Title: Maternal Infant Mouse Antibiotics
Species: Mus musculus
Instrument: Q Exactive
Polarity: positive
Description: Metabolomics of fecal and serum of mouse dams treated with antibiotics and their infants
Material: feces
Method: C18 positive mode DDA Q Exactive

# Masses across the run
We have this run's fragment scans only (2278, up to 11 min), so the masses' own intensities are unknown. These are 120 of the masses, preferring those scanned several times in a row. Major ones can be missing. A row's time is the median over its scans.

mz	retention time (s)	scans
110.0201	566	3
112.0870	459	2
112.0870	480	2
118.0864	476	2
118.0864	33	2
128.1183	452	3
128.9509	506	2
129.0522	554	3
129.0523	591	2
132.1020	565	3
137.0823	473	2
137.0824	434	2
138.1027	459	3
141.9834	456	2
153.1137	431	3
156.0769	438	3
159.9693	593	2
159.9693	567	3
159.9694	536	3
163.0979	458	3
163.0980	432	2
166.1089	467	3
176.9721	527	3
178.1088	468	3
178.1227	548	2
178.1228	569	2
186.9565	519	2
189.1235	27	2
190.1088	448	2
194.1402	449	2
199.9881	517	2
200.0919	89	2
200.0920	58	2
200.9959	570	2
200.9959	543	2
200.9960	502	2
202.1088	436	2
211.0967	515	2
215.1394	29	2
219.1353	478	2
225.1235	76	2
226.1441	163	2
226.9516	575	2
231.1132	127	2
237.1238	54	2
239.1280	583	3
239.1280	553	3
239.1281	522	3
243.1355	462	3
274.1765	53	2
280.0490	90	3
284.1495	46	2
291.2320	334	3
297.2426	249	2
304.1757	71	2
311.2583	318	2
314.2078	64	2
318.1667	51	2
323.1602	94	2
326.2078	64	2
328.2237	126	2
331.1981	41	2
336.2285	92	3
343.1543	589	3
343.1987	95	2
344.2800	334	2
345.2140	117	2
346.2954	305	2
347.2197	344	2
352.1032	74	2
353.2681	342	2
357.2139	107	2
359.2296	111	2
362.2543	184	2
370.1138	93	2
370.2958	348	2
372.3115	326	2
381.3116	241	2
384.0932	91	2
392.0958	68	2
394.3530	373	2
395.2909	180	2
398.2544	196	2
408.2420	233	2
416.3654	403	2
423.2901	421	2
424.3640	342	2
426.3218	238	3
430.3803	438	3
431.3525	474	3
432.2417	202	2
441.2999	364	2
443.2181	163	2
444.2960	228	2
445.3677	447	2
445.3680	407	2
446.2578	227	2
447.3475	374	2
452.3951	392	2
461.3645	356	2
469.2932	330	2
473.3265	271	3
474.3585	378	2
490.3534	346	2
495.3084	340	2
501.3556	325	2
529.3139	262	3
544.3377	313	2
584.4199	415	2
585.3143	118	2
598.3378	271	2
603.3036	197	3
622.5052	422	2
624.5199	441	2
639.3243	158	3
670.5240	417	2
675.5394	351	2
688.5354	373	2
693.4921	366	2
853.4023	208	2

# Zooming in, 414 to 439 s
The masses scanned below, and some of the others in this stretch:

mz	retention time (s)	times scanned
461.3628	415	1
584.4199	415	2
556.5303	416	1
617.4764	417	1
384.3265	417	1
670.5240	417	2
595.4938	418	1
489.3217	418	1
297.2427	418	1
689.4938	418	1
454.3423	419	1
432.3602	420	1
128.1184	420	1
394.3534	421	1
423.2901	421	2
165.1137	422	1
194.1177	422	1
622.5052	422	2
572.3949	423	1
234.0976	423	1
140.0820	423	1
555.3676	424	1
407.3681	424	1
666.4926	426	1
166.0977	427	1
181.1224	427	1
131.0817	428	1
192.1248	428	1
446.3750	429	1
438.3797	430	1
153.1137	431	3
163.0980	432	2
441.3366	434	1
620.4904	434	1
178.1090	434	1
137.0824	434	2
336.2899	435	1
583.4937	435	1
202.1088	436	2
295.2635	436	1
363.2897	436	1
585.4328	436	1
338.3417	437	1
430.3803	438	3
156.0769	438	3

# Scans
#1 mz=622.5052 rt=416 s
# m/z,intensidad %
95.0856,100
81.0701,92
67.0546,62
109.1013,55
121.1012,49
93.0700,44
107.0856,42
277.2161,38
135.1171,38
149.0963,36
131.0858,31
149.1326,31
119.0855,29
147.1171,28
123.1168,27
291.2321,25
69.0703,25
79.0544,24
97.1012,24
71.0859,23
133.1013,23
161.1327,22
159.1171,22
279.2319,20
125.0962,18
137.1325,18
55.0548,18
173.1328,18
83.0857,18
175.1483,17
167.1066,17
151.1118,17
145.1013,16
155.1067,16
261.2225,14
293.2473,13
Best ion formula, uncertain: C37H68NO6+.
Candidates for C37H64O6 [M+NH4]+, with the chance of each: CCCCCC1OC1CC=CCCCCCCCC(=O)OCOC(=O)CCCCCCCC=CCC1OC1CCCCC: 10%; CCCCCCCCCCC(O)C1CCC(C2CCC(C3CCC(CCCCCCCCCC4=CC(C)OC4=O)O3)O2)O1: 4%; Chamuvarinin, CCCCCCC1CCCC(C2CCC(C3CCC(C(O)CCCCCCCCCCCCC4=CC(C)OC4=O)O3)O2)O1: 4%; CCCCCCCCCCC(O)C1CCC(C2CCC(C(O)CCCCCCCCCC=CCC3=CC(C)OC3=O)O2)O1: 4%; CCCCCCCCCCCCC(O)C1CCC(C2CCC(CC=CCCCCCCC(O)CC3=CC(C)OC3=O)O2)O1: 3%; other: 75%
Fragment ions: m/z 55.0548 C4H7+; m/z 67.0546 C5H7+; m/z 69.0703 C5H9+; m/z 71.0859 C5H11+; m/z 79.0544 C6H7+; m/z 81.0701 C6H9+; m/z 83.0857 C6H11+; m/z 93.0700 C7H9+; m/z 95.0856 C7H11+; m/z 97.1012 C7H13+; m/z 107.0856 C8H11+; m/z 109.1013 C8H13+; m/z 119.0855 C9H11+; m/z 123.1168 C9H15+; m/z 125.0962 C8H13O+; m/z 131.0858 C10H11+; m/z 133.1013 C10H13+; m/z 135.1171 C10H15+; m/z 137.1325 C10H17+; m/z 145.1013 C11H13+; m/z 147.1171 C11H15+; m/z 149.0963 C10H13O+; m/z 149.1326 C11H17+; m/z 151.1118 C10H15O+; m/z 155.1067 C9H15O2+; m/z 159.1171 C12H15+; m/z 161.1327 C12H17+; m/z 167.1066 C10H15O2+; m/z 173.1328 C13H17+; m/z 175.1483 C13H19+; m/z 261.2225 C18H29O+; m/z 277.2161 C18H29O2+; m/z 279.2319 C18H31O2+; m/z 291.2321 C19H31O2+; m/z 293.2473 C19H33O2+

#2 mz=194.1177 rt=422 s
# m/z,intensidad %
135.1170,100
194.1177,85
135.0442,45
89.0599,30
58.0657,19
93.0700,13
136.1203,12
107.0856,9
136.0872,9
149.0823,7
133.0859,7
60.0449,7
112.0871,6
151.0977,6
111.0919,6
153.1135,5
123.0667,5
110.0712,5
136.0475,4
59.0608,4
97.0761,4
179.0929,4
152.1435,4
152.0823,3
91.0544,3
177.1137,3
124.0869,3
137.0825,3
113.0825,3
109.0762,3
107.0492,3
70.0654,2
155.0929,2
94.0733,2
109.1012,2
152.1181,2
Best ion formula, uncertain: C11H16NO2+. This scan alone may not settle the call.
Candidates, with the chance of each: (3-carboxyphenyl)methyl-trimethylazanium, C[N+](C)(C)Cc1cccc(C(=O)O)c1 as [M]+: 24%; (4-carboxyphenyl)methyl-trimethylazanium, C[N+](C)(C)Cc1ccc(C(=O)O)cc1 as [M]+: 13%; 1,3-Benzodioxolylbutanamine, CCC(N)Cc1ccc2c(c1)OCO2 as [M+H]+: 5%; other: 58%
Fragment ions: m/z 58.0657 C3H8N+; m/z 60.0449 C2H6NO+; m/z 93.0700 C7H9+; m/z 107.0856 C8H11+ loss of C3H5NO2; m/z 135.0442 C8H7O2+ loss of C3H9N; m/z 135.1170 C10H15+ loss of CHNO2; m/z 194.1177 C11H16NO2+ precursor

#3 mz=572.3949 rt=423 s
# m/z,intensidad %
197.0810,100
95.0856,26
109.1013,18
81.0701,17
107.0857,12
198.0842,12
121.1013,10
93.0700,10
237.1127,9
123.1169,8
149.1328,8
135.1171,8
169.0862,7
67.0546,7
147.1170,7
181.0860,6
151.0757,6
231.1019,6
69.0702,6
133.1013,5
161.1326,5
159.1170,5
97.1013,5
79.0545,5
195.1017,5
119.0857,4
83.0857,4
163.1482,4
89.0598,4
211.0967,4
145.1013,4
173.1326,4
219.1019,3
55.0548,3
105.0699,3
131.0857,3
Best ion formula, uncertain: C34H54NO6+.
Fragment ions: m/z 67.0546 C5H7+; m/z 69.0702 C5H9+; m/z 79.0545 C6H7+; m/z 81.0701 C6H9+; m/z 83.0857 C6H11+; m/z 93.0700 C7H9+; m/z 95.0856 C7H11+; m/z 97.1013 C7H13+; m/z 107.0857 C8H11+; m/z 109.1013 C8H13+; m/z 119.0857 C9H11+; m/z 123.1169 C9H15+; m/z 133.1013 C10H13+; m/z 135.1171 C10H15+; m/z 147.1170 C11H15+; m/z 149.1328 C11H17+; m/z 151.0757 C9H11O2+; m/z 159.1170 C12H15+; m/z 161.1326 C12H17+; m/z 169.0862 C9H13O3+; m/z 181.0860 C10H13O3+; m/z 195.1017 C11H15O3+; m/z 197.0810 C10H13O4+; m/z 231.1019 C14H15O3+; m/z 237.1127 C13H17O4+

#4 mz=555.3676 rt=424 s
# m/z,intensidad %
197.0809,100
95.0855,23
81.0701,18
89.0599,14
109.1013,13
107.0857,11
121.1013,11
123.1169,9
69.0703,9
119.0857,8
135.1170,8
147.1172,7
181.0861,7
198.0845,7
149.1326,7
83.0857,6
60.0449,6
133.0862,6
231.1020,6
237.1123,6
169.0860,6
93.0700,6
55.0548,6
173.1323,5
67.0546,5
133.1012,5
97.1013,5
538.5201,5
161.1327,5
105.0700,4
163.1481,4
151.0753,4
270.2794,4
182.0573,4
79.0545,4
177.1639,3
Best ion formula, uncertain: C34H51O6+. This scan alone may not settle the call.
Fragment ions: m/z 55.0548 C4H7+; m/z 67.0546 C5H7+; m/z 69.0703 C5H9+; m/z 81.0701 C6H9+; m/z 83.0857 C6H11+; m/z 93.0700 C7H9+; m/z 95.0855 C7H11+; m/z 97.1013 C7H13+; m/z 105.0700 C8H9+; m/z 107.0857 C8H11+; m/z 109.1013 C8H13+; m/z 119.0857 C9H11+; m/z 123.1169 C9H15+; m/z 133.1012 C10H13+; m/z 135.1170 C10H15+; m/z 147.1172 C11H15+; m/z 149.1326 C11H17+; m/z 151.0753 C9H11O2+; m/z 161.1327 C12H17+; m/z 163.1481 C12H19+; m/z 169.0860 C9H13O3+; m/z 173.1323 C13H17+; m/z 181.0861 C10H13O3+; m/z 197.0809 C10H13O4+; m/z 231.1020 C14H15O3+; m/z 237.1123 C13H17O4+

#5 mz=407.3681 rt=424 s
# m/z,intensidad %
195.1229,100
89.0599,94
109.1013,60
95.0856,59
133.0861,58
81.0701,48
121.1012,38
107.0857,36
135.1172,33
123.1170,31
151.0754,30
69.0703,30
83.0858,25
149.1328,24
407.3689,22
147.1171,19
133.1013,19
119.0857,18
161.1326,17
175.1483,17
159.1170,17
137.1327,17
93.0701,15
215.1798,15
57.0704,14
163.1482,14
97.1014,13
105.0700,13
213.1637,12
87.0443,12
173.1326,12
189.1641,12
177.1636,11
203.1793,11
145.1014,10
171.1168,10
The ion is C30H47+. This scan alone may not settle the call.
Fragment ions: m/z 57.0704 C4H9+; m/z 69.0703 C5H9+; m/z 81.0701 C6H9+; m/z 83.0858 C6H11+; m/z 93.0701 C7H9+; m/z 95.0856 C7H11+; m/z 97.1014 C7H13+; m/z 105.0700 C8H9+; m/z 107.0857 C8H11+; m/z 109.1013 C8H13+; m/z 119.0857 C9H11+; m/z 123.1170 C9H15+; m/z 133.1013 C10H13+; m/z 135.1172 C10H15+; m/z 137.1327 C10H17+; m/z 145.1014 C11H13+; m/z 147.1171 C11H15+; m/z 149.1328 C11H17+; m/z 159.1170 C12H15+; m/z 161.1326 C12H17+; m/z 163.1482 C12H19+; m/z 171.1168 C13H15+; m/z 173.1326 C13H17+; m/z 175.1483 C13H19+; m/z 177.1636 C13H21+; m/z 189.1641 C14H21+; m/z 203.1793 C15H23+; m/z 213.1637 C16H21+; m/z 215.1798 C16H23+; m/z 407.3689 C30H47+ precursor

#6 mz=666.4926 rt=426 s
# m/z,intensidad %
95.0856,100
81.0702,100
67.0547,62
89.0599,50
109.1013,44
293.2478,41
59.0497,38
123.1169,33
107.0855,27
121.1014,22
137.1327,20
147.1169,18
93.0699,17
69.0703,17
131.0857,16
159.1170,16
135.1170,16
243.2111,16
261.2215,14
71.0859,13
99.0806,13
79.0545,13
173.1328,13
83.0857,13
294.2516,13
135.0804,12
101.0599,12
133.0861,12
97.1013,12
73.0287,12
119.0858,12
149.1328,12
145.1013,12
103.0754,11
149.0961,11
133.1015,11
Best ion formula, uncertain: C36H69NNaO8+. Another ion of the same compound would help confirm this.
Fragment ions: m/z 59.0497 C3H7O+; m/z 67.0547 C5H7+; m/z 69.0703 C5H9+; m/z 71.0859 C5H11+; m/z 73.0287 C3H5O2+; m/z 79.0545 C6H7+; m/z 81.0702 C6H9+; m/z 83.0857 C6H11+; m/z 93.0699 C7H9+; m/z 95.0856 C7H11+; m/z 97.1013 C7H13+; m/z 99.0806 C6H11O+; m/z 101.0599 C5H9O2+; m/z 103.0754 C5H11O2+; m/z 107.0855 C8H11+; m/z 109.1013 C8H13+; m/z 119.0858 C9H11+; m/z 123.1169 C9H15+; m/z 131.0857 C10H11+; m/z 133.1015 C10H13+; m/z 135.0804 C9H11O+; m/z 135.1170 C10H15+; m/z 137.1327 C10H17+; m/z 145.1013 C11H13+; m/z 147.1169 C11H15+; m/z 149.0961 C10H13O+; m/z 149.1328 C11H17+; m/z 159.1170 C12H15+; m/z 173.1328 C13H17+; m/z 243.2111 C18H27+; m/z 261.2215 C18H29O+; m/z 293.2478 C19H33O2+

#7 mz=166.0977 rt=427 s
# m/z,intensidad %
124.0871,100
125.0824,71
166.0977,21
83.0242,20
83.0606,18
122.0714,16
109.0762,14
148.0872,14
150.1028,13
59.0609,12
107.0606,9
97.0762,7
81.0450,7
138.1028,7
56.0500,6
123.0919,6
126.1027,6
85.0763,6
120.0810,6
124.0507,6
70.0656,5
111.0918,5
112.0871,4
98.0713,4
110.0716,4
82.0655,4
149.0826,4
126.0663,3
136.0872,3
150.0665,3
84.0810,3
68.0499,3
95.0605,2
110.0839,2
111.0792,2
Ion C8H12N3O+, likely [M+H]+ of C8H11N3O; structure open.
Candidates for C8H11N3O [M+H]+, with the chance of each: N-(2,5-dimethylpyrimidin-4-yl)acetamide, CC(=O)Nc1nc(C)ncc1C (in silico): 9%; CC(=O)Nc1cnc(C)nc1C (in silico): 4%; CC(=O)Nc1nc(C)cnc1C (in silico): 4%; other: 83%
Fragment ions: m/z 56.0500 C3H6N+; m/z 59.0609 C2H7N2+; m/z 70.0656 C4H8N+ loss of C4H4N2O; m/z 81.0450 C4H5N2+ loss of C4H7NO; m/z 83.0242 C3H3N2O+ loss of C5H9N; m/z 83.0606 C4H7N2+ loss of C4H5NO; m/z 85.0763 C4H9N2+ loss of C4H3NO; m/z 97.0762 C5H9N2+ loss of C3H3NO; m/z 107.0606 C6H7N2+ loss of C2H5NO; m/z 109.0762 C6H9N2+ loss of C2H3NO; m/z 111.0918 C6H11N2+ loss of C2HNO; m/z 112.0871 C5H10N3+ loss of C3H2O; m/z 122.0714 C6H8N3+ loss of C2H4O; m/z 123.0919 C7H11N2+ loss of HNCO; m/z 124.0507 C5H6N3O+ loss of C3H6; m/z 124.0871 C6H10N3+ loss of C2H2O; m/z 138.1028 C7H12N3+ loss of CO; m/z 148.0872 C8H10N3+ loss of H2O; m/z 166.0977 C8H12N3O+ precursor

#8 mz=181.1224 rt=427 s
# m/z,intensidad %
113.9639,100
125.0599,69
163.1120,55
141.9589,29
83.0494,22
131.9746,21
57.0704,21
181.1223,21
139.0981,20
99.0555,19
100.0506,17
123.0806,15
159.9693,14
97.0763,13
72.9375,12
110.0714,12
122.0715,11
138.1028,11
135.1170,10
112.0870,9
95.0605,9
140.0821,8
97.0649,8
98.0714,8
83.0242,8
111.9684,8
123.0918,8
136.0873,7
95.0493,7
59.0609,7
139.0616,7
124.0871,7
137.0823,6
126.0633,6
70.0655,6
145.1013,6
Ion C11H17O2+, likely [M+H]+ of C11H16O2; structure open.

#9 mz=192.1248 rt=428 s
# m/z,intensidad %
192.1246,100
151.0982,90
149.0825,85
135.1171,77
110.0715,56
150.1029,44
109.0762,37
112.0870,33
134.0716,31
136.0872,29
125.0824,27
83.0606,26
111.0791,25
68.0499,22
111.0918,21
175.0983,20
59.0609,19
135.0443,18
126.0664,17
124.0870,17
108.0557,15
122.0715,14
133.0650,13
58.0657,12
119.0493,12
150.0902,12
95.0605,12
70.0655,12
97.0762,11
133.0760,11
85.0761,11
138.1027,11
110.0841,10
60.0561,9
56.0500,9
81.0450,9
Best ion formula, uncertain: C9H14N5+.
Fragment ions: m/z 56.0500 C3H6N+; m/z 58.0657 C3H8N+; m/z 59.0609 C2H7N2+; m/z 68.0499 C4H6N+; m/z 70.0655 C4H8N+; m/z 81.0450 C4H5N2+; m/z 83.0606 C4H7N2+; m/z 85.0761 C4H9N2+; m/z 95.0605 C5H7N2+ loss of C4H7N3; m/z 97.0762 C5H9N2+ loss of C4H5N3; m/z 108.0557 C5H6N3+ loss of C4H8N2; m/z 109.0762 C6H9N2+ loss of C3H5N3; m/z 110.0715 C5H8N3+ loss of C4H6N2; m/z 111.0918 C6H11N2+ loss of C3H3N3; m/z 112.0870 C5H10N3+ loss of C4H4N2; m/z 122.0715 C6H8N3+ loss of C3H6N2; m/z 124.0870 C6H10N3+ loss of C3H4N2; m/z 125.0824 C5H9N4+ loss of C4H5N; m/z 133.0760 C8H9N2+ loss of CH5N3; m/z 134.0716 C7H8N3+ loss of C2H6N2; m/z 136.0872 C7H10N3+ loss of C2H4N2; m/z 138.1027 C7H12N3+ loss of C2H2N2; m/z 149.0825 C7H9N4+ loss of C2H5N; m/z 150.0902 C7H10N4+•; m/z 150.1029 C8H12N3+ loss of CH2N2; m/z 151.0982 C7H11N4+ loss of C2H3N; m/z 175.0983 C9H11N4+ loss of NH3; m/z 192.1246 C9H14N5+ precursor

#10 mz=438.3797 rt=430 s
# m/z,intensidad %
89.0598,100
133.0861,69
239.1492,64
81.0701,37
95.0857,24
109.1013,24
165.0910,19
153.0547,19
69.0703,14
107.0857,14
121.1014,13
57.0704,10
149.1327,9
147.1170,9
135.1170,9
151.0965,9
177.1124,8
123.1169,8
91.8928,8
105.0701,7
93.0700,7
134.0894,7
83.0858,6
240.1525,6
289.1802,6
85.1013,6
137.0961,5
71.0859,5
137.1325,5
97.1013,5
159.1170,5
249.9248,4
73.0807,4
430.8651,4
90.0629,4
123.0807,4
Ion C23H52NO6+, likely [M+NH4]+ of C23H48O6; structure open. This scan alone may not settle the call.
Candidates for C23H48O6 [M+NH4]+, with the chance of each: 2-[2-[2-[2-(2-tridecoxyethoxy)ethoxy]ethoxy]ethoxy]ethanol, CCCCCCCCCCCCCOCCOCCOCCOCCOCCO: 15%; CCCCCCCCCCCC(C)OCCOCCOCCOCCOCCO (in silico): 11%; other: 74%
Fragment ions: m/z 57.0704 C4H9+; m/z 69.0703 C5H9+; m/z 71.0859 C5H11+; m/z 81.0701 C6H9+; m/z 83.0858 C6H11+; m/z 85.1013 C6H13+; m/z 93.0700 C7H9+; m/z 95.0857 C7H11+; m/z 97.1013 C7H13+; m/z 105.0701 C8H9+; m/z 107.0857 C8H11+; m/z 109.1013 C8H13+; m/z 123.0807 C8H11O+; m/z 123.1169 C9H15+; m/z 135.1170 C10H15+; m/z 137.0961 C9H13O+; m/z 137.1325 C10H17+; m/z 147.1170 C11H15+; m/z 149.1327 C11H17+; m/z 151.0965 C6H15O4+; m/z 159.1170 C12H15+; m/z 165.0910 C10H13O2+; m/z 239.1492 C10H23O6+

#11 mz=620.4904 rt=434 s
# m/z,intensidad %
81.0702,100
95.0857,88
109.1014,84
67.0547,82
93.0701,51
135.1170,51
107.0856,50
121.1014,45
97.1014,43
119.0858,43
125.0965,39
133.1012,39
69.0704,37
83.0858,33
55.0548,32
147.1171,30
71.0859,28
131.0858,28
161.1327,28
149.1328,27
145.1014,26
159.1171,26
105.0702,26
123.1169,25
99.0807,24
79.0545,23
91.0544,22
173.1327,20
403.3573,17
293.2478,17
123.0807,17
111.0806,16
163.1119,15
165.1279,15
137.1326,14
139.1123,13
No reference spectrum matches. Formula candidates: C37H66NO6+, score 0.52. Top candidate: [M+NH4]+ of C37H62O6. Assuming C37H66NO6+: fragments: 403.3573 C27H47O2+, 293.2478 C19H33O2+, 173.1327 C13H17+, 165.1279 C11H17O+, 163.1119 C11H15O+, 161.1327 C12H17+, 159.1171 C12H15+, 149.1328 C11H17+, 147.1171 C11H15+, 145.1014 C11H13+, 139.1123 C9H15O+, 137.1326 C10H17+, 135.1170 C10H15+, 133.1012 C10H13+, 131.0858 C10H11+, 125.0965 C8H13O+, 123.1169 C9H15+, 123.0807 C8H11O+, 119.0858 C9H11+, 111.0806 C7H11O+, 109.1014 C8H13+, 107.0856 C8H11+, 105.0702 C8H9+, 99.0807 C6H11O+, 97.1014 C7H13+, 95.0857 C7H11+, 93.0701 C7H9+, 91.0544 C7H7+, 83.0858 C6H11+, 81.0702 C6H9+, 79.0545 C6H7+, 71.0859 C5H11+, 69.0704 C5H9+, 67.0547 C5H7+, 55.0548 C4H7+.

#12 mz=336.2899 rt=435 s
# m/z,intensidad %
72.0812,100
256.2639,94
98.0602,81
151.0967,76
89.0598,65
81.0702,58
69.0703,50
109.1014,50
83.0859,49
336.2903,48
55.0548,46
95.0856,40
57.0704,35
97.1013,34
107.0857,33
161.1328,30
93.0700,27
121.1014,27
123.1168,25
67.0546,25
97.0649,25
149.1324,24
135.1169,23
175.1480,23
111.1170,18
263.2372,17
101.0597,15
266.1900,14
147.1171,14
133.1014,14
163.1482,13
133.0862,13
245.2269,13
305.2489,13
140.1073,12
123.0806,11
Best ion formula, uncertain: C21H38NO2+. Another ion of the same compound would help confirm this.
Fragment ions: m/z 55.0548 C4H7+; m/z 57.0704 C4H9+; m/z 67.0546 C5H7+; m/z 69.0703 C5H9+; m/z 72.0812 C4H10N+; m/z 81.0702 C6H9+; m/z 83.0859 C6H11+; m/z 93.0700 C7H9+; m/z 95.0856 C7H11+; m/z 97.0649 C6H9O+; m/z 97.1013 C7H13+; m/z 98.0602 C5H8NO+; m/z 101.0597 C5H9O2+; m/z 107.0857 C8H11+; m/z 109.1014 C8H13+; m/z 111.1170 C8H15+; m/z 123.0806 C8H11O+; m/z 123.1168 C9H15+; m/z 133.1014 C10H13+; m/z 135.1169 C10H15+; m/z 140.1073 C8H14NO+; m/z 147.1171 C11H15+; m/z 149.1324 C11H17+; m/z 161.1328 C12H17+; m/z 163.1482 C12H19+; m/z 175.1480 C13H19+; m/z 245.2269 C18H29+ loss of C3H9NO2; m/z 256.2639 C16H34NO+ loss of C5H4O; m/z 263.2372 C18H31O+ loss of C3H7NO; m/z 305.2489 C20H33O2+ loss of CH5N; m/z 336.2903 C21H38NO2+ precursor

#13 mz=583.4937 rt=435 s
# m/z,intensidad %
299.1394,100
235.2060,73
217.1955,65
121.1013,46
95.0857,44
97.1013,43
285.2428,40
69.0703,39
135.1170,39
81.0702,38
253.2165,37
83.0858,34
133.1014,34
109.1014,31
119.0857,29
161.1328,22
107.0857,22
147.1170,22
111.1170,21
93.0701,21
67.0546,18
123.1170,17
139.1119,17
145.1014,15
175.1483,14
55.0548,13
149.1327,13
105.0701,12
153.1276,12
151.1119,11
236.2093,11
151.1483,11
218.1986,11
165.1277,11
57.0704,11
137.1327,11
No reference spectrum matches. No confident formula. Fragments with one fitting formula: 165.1277 C11H17O+, 161.1328 C12H17+, 153.1276 C10H17O+, 151.1483 C11H19+, 151.1119 C10H15O+, 149.1327 C11H17+, 147.1170 C11H15+, 145.1014 C11H13+, 139.1119 C9H15O+, 137.1327 C10H17+, 135.1170 C10H15+, 133.1014 C10H13+, 123.1170 C9H15+, 119.0857 C9H11+, 111.1170 C8H15+, 109.1014 C8H13+, 107.0857 C8H11+, 105.0701 C8H9+, 97.1013 C7H13+, 95.0857 C7H11+, 93.0701 C7H9+, 83.0858 C6H11+, 81.0702 C6H9+, 69.0703 C5H9+, 67.0546 C5H7+, 57.0704 C4H9+, 55.0548 C4H7+.

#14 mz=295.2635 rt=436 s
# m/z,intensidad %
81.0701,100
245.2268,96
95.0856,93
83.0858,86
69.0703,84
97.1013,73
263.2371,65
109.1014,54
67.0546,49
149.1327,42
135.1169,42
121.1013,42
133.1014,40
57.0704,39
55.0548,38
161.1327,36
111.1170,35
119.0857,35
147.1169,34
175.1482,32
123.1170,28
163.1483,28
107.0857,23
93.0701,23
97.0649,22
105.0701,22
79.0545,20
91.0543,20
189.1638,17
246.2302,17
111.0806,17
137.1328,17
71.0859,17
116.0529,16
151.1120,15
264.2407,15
Tentatively the lipid FA 18:1;O methyl ester (C19H36O3, [M+H-H2O]+).
Fragment ions: m/z 55.0548 C4H7+; m/z 57.0704 C4H9+; m/z 67.0546 C5H7+; m/z 69.0703 C5H9+; m/z 71.0859 C5H11+; m/z 79.0545 C6H7+; m/z 81.0701 C6H9+; m/z 83.0858 C6H11+; m/z 91.0543 C7H7+; m/z 93.0701 C7H9+; m/z 95.0856 C7H11+; m/z 97.0649 C6H9O+; m/z 97.1013 C7H13+; m/z 105.0701 C8H9+; m/z 107.0857 C8H11+; m/z 109.1014 C8H13+; m/z 111.0806 C7H11O+; m/z 111.1170 C8H15+; m/z 119.0857 C9H11+; m/z 123.1170 C9H15+; m/z 133.1014 C10H13+; m/z 135.1169 C10H15+; m/z 137.1328 C10H17+; m/z 147.1169 C11H15+; m/z 149.1327 C11H17+; m/z 151.1120 C10H15O+; m/z 161.1327 C12H17+; m/z 163.1483 C12H19+; m/z 245.2268 C18H29+; m/z 263.2371 C18H31O+ loss of CH4O

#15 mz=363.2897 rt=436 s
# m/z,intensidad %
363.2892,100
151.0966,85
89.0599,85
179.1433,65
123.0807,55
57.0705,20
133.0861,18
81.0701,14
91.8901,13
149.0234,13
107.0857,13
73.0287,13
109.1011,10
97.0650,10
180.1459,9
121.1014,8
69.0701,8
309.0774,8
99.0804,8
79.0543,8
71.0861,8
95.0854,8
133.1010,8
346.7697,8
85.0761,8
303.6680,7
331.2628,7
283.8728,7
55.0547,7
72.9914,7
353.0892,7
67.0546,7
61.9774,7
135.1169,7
The ion is C23H39O3+.
Candidates for C23H38O3 [M+H]+, with the chance of each: methyl 11-(3,4-dimethyl-5-pentylfuran-2-yl)undec-10-enoate, CCCCCc1oc(C=CCCCCCCCCC(=O)OC)c(C)c1C: 12%; other: 88%
Fragment ions: m/z 55.0547 C4H7+; m/z 57.0705 C4H9+; m/z 67.0546 C5H7+; m/z 69.0701 C5H9+; m/z 71.0861 C5H11+; m/z 72.9914 C2HO3+; m/z 73.0287 C3H5O2+; m/z 79.0543 C6H7+; m/z 81.0701 C6H9+; m/z 95.0854 C7H11+; m/z 97.0650 C6H9O+; m/z 99.0804 C6H11O+; m/z 107.0857 C8H11+; m/z 109.1011 C8H13+; m/z 123.0807 C8H11O+; m/z 133.1010 C10H13+; m/z 135.1169 C10H15+; m/z 179.1433 C12H19O+; m/z 331.2628 C22H35O2+ loss of CH4O; m/z 363.2892 C23H39O3+ precursor

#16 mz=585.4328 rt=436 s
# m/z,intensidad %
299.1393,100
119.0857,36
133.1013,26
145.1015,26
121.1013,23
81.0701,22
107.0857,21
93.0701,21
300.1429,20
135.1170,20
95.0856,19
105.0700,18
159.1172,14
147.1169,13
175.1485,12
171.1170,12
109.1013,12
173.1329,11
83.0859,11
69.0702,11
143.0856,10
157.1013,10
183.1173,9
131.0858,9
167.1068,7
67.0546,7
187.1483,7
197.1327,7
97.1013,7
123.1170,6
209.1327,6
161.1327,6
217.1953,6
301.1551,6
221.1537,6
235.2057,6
The ion is C40H57O3+.
Fragment ions: m/z 67.0546 C5H7+; m/z 69.0702 C5H9+; m/z 81.0701 C6H9+; m/z 83.0859 C6H11+; m/z 93.0701 C7H9+; m/z 95.0856 C7H11+; m/z 97.1013 C7H13+; m/z 105.0700 C8H9+; m/z 107.0857 C8H11+; m/z 109.1013 C8H13+; m/z 119.0857 C9H11+; m/z 123.1170 C9H15+; m/z 131.0858 C10H11+; m/z 133.1013 C10H13+; m/z 135.1170 C10H15+; m/z 143.0856 C11H11+; m/z 145.1015 C11H13+; m/z 147.1169 C11H15+; m/z 157.1013 C12H13+; m/z 159.1172 C12H15+; m/z 161.1327 C12H17+; m/z 167.1068 C10H15O2+; m/z 171.1170 C13H15+; m/z 173.1329 C13H17+; m/z 175.1485 C13H19+; m/z 183.1173 C14H15+; m/z 187.1483 C14H19+; m/z 197.1327 C15H17+; m/z 209.1327 C16H17+; m/z 217.1953 C16H25+; m/z 221.1537 C14H21O2+; m/z 235.2057 C16H27O+

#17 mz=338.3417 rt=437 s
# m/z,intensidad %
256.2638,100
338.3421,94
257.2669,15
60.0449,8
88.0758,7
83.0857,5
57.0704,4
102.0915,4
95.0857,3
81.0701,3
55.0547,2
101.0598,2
[M+H]+ of C22H43NO; probably N-cyclohexylhexadecanamide, CCCCCCCCCCCCCCCC(=O)NC1CCCCC1 or a near isomer. Class: Fatty Acyls.
Fragment ions: m/z 57.0704 C4H9+; m/z 60.0449 C2H6NO+; m/z 83.0857 C6H11+; m/z 88.0758 C4H10NO+; m/z 256.2638 C16H34NO+ loss of C6H10; m/z 338.3421 C22H44NO+ precursor

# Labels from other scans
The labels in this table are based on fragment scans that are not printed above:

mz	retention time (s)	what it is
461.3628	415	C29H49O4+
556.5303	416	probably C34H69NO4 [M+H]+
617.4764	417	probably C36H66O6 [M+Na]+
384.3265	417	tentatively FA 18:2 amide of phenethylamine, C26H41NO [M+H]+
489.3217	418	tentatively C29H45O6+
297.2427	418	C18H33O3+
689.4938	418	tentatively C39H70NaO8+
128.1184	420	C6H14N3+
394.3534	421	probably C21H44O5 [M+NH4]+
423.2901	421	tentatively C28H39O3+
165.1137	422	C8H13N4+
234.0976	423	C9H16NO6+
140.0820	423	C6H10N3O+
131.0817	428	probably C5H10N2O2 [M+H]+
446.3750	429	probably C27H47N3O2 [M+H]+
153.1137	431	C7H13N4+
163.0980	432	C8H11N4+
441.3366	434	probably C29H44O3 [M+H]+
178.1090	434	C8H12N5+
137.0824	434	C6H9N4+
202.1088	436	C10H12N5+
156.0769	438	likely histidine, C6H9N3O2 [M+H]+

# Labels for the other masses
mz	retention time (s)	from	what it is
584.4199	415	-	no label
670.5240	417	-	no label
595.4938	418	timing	probably [M+H]+ of the molecule that gives 617.4764 (C36H66O6)
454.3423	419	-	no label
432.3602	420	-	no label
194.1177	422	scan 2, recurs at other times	tentatively C11H16NO2+ (perhaps background, or a peak's tail)
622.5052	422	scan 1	tentatively C37H68NO6+
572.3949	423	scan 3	tentatively C34H54NO6+
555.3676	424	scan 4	tentatively C34H51O6+
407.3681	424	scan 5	probably C30H47+
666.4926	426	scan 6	tentatively C36H69NNaO8+
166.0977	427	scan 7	probably C8H11N3O [M+H]+
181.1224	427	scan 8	probably C11H16O2 [M+H]+
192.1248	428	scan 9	tentatively C9H14N5+
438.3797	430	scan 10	probably C23H48O6 [M+NH4]+
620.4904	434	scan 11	no label
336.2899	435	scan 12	tentatively C21H38NO2+
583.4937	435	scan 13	no label
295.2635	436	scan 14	tentatively FA 18:1;O methyl ester, C19H36O3 [M+H-H2O]+
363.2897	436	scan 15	C23H39O3+
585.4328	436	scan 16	C40H57O3+
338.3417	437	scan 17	likely N-cyclohexylhexadecanamide or an isomer, C22H43NO [M+H]+, usually a lab contaminant
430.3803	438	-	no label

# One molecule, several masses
- At 417 s, 2 masses probably come from one molecule, C36H66O6: 617.4764 [M+Na]+ and 595.4938 [M+H]+.